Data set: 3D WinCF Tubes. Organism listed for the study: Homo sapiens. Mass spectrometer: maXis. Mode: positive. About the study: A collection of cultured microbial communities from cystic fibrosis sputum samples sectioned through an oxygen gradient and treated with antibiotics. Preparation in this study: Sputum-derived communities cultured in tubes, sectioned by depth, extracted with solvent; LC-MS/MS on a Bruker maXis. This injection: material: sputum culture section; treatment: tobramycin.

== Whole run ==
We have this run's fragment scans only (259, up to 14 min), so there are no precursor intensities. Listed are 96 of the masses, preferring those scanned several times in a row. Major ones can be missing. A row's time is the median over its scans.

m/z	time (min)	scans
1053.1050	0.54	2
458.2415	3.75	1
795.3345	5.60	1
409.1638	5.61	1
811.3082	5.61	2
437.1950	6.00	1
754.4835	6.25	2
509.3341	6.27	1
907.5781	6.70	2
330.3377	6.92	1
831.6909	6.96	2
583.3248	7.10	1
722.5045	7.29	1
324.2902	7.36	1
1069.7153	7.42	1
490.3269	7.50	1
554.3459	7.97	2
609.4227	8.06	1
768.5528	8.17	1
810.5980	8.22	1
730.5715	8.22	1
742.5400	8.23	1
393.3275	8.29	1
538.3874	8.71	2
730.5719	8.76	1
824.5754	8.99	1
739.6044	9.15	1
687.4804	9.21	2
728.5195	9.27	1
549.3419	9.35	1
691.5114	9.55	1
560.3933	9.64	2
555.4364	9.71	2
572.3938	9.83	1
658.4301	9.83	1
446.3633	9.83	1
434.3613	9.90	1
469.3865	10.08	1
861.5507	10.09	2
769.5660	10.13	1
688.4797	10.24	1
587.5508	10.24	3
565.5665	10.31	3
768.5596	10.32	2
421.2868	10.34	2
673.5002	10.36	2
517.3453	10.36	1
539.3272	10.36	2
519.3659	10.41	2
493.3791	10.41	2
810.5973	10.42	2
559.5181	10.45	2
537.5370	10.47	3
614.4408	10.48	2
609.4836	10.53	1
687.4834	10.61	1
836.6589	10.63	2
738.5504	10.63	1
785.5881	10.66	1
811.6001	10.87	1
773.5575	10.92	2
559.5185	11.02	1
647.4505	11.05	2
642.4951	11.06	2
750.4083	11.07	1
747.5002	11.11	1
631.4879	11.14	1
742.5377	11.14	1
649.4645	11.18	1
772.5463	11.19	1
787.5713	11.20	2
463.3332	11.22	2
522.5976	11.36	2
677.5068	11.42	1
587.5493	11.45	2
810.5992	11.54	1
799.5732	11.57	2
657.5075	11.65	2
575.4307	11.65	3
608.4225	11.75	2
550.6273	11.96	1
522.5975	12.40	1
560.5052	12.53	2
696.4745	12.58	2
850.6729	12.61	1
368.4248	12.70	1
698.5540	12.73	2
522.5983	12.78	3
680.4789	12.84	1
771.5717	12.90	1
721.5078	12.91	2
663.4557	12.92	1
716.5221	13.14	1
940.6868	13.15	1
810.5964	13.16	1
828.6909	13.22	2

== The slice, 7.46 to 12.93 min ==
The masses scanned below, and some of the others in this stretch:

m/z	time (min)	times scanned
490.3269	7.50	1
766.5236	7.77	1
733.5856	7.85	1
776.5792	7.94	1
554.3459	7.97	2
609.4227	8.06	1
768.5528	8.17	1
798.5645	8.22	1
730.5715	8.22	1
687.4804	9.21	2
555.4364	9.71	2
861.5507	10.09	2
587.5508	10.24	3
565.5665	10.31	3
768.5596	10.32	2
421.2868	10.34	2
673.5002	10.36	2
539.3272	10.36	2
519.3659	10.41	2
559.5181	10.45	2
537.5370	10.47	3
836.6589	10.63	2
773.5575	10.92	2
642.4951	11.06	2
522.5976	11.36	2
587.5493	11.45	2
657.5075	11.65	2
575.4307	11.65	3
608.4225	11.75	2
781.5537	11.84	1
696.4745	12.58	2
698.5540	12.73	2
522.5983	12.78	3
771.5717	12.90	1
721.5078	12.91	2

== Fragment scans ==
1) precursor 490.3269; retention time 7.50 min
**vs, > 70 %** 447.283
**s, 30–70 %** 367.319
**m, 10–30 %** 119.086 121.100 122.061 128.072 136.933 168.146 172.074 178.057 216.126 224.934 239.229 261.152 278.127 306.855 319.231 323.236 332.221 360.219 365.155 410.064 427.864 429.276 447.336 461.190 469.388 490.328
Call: Low-mass fragments fit 119.086 C9H11+. Formula candidates: C25H49NO6P+, score 0.09. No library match.

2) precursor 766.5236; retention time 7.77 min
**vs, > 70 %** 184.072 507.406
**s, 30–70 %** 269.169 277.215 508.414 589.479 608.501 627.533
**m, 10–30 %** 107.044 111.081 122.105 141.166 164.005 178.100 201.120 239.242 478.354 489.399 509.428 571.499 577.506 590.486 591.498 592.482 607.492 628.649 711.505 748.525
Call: Losses from the precursor: C6H8O6 to 590.486. Low-mass fragments fit 111.081 C7H11O+. No confident formula. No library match.

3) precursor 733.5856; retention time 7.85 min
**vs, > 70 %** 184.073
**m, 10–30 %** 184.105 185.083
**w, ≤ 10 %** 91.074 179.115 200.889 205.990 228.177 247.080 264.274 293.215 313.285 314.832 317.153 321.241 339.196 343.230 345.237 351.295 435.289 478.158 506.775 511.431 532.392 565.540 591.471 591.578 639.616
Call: Best ion formula, uncertain: C40H82N2O7P+.
Peak assignments:
591.578 C38H75N2O2+
591.471 C33H68O6P+
435.289 C22H44O6P+
321.241 C20H33O3+
313.285 C18H37N2O2+
91.074 C4H11O2+

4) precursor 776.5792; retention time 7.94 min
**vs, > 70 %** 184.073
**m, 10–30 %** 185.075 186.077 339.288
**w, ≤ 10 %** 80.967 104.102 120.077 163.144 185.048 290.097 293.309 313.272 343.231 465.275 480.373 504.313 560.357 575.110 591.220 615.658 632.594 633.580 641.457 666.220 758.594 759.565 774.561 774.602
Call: Likely the lipid PC 34:1;O (C42H82NO9P, [M+H]+).
Peak assignments:
633.580 C41H77O4+
632.594 C41H78NO3+
339.288 C21H39O3+
313.272 C19H37O3+

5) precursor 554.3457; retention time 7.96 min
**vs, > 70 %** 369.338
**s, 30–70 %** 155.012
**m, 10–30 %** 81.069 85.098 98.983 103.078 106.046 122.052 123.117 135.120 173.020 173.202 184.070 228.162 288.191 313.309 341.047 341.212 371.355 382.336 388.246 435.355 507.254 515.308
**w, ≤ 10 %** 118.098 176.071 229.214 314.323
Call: Best ion formula, uncertain: C26H53NO9P+.
Peak assignments:
369.338 C23H45O3+
313.309 C20H41O2+
229.214 C14H29O2+
176.071 C10H10NO2+
173.020 C3H10O6P+
123.117 C9H15+
98.983 H4O4P+
81.069 C6H9+

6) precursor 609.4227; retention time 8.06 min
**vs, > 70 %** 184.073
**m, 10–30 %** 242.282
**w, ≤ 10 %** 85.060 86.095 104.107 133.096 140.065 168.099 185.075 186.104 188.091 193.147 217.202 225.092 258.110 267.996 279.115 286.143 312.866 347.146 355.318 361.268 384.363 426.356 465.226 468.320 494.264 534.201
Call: Tentatively the lipid PC 22:1 (C30H58NO8P, [M+NH4]+).
Peak assignments:
426.356 C25H48NO4+
384.363 C27H46N+
361.268 C18H37N2O5+
355.318 C22H43O3+
242.282 C16H36N+
225.092 C15H13O2+
188.091 C8H14NO4+
133.096 C5H13N2O2+
104.107 C5H14NO+

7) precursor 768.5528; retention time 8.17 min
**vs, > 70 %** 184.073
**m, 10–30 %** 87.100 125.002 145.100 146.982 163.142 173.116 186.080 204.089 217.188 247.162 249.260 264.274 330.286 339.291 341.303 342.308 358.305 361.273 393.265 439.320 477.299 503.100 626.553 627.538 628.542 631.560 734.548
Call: Best ion formula, uncertain: C43H79NO8P+.
Peak assignments:
628.542 C37H75NO4P+
627.538 C41H71O4+
361.273 C23H37O3+
341.303 C21H41O3+
173.116 C9H17O3+
146.982 C4H4O4P+
145.100 C11H13+

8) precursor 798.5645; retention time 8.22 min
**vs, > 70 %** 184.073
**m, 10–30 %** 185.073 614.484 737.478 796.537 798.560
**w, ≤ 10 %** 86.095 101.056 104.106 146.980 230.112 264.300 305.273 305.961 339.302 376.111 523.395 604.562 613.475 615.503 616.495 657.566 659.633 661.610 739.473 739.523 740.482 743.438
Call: Likely the lipid PC 36:4;O (C44H80NO9P, [M+H]+).
Peak assignments:
798.560 C44H81NO9P+ precursor
740.482 C40H71NO9P+
739.523 C42H76O8P+
661.610 C43H81O4+
614.484 C35H69NO5P+
613.475 C32H70O8P+
604.562 C39H74NO3+
523.395 C31H55O6+
339.302 C25H39+
104.106 C5H14NO+
86.095 C5H12N+

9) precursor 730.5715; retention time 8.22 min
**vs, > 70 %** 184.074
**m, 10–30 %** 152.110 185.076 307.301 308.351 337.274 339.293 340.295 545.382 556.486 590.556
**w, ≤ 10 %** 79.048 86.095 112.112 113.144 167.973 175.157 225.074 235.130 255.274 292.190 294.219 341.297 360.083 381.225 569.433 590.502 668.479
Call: Best ion formula, uncertain: C41H81NO7P+.
Peak assignments:
569.433 C33H62O5P+
556.486 C33H67NO3P+
337.274 C21H37O3+
307.301 C21H39O+
292.190 C17H26NO3+
112.112 C7H14N+
86.095 C5H12N+

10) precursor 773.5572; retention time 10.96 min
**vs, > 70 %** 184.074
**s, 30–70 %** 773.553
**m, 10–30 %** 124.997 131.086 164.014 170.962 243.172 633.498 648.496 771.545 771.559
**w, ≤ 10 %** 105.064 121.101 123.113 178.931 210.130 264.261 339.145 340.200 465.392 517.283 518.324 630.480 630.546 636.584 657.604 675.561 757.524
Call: Tentatively the lipid SM 40:8;O2 (C45H77N2O6P, [M+H]+).
Peak assignments:
773.553 C45H78N2O6P+ precursor
757.524 C44H74N2O6P+
517.283 C28H42N2O5P+
339.145 C16H24N2O4P+
243.172 C17H23O+
131.086 C10H11+
124.997 C4HN2O3+
121.101 C9H13+
105.064 C3H9N2O2+

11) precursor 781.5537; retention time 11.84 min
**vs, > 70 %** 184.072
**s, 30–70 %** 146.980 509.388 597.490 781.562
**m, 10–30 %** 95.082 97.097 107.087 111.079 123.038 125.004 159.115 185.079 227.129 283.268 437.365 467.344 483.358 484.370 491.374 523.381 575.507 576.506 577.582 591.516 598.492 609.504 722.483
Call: Losses from the precursor: C3H9N to 722.483. No confident formula. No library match.

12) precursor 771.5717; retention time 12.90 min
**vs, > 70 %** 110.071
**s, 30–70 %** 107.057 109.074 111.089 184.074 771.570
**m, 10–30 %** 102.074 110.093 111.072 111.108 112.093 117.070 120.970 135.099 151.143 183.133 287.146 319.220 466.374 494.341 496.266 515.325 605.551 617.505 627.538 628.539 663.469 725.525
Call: Losses from the precursor: C2H6O to 725.525. Low-mass fragments fit 117.070 C9H9+. No confident formula. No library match.

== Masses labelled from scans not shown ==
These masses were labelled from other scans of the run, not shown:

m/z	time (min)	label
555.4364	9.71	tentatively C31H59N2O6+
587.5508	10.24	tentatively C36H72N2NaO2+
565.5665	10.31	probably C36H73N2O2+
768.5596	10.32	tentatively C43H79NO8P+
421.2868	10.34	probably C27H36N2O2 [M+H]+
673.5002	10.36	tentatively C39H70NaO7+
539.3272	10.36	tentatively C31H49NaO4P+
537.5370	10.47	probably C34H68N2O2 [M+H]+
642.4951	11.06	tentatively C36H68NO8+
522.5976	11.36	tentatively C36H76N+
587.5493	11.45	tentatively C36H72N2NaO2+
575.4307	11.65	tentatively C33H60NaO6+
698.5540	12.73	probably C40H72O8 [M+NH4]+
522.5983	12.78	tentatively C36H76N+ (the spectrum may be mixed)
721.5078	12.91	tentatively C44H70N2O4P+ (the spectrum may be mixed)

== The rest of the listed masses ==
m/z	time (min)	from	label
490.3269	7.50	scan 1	not assigned
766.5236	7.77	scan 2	not assigned
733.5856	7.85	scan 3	tentatively C40H82N2O7P+
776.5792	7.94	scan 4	likely PC 34:1;O, C42H82NO9P [M+H]+
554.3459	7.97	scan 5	tentatively C26H53NO9P+
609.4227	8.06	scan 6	tentatively PC 22:1, C30H58NO8P [M+NH4]+
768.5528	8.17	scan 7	tentatively C43H79NO8P+
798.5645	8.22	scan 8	likely PC 36:4;O, C44H80NO9P [M+H]+
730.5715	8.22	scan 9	tentatively C41H81NO7P+
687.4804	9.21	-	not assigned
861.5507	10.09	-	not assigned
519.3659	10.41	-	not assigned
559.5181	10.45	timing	probably [M+Na]+ of the molecule that gives 537.5370 (C34H68N2O2)
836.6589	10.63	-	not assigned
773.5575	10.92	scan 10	tentatively SM 40:8;O2, C45H77N2O6P [M+H]+
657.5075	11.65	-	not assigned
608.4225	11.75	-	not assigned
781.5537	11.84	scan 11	not assigned
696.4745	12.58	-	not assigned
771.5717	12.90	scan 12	not assigned

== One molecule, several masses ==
- At 10.47 min, 2 masses probably come from one molecule, C34H68N2O2: 537.5370 [M+H]+ and 559.5181 [M+Na]+.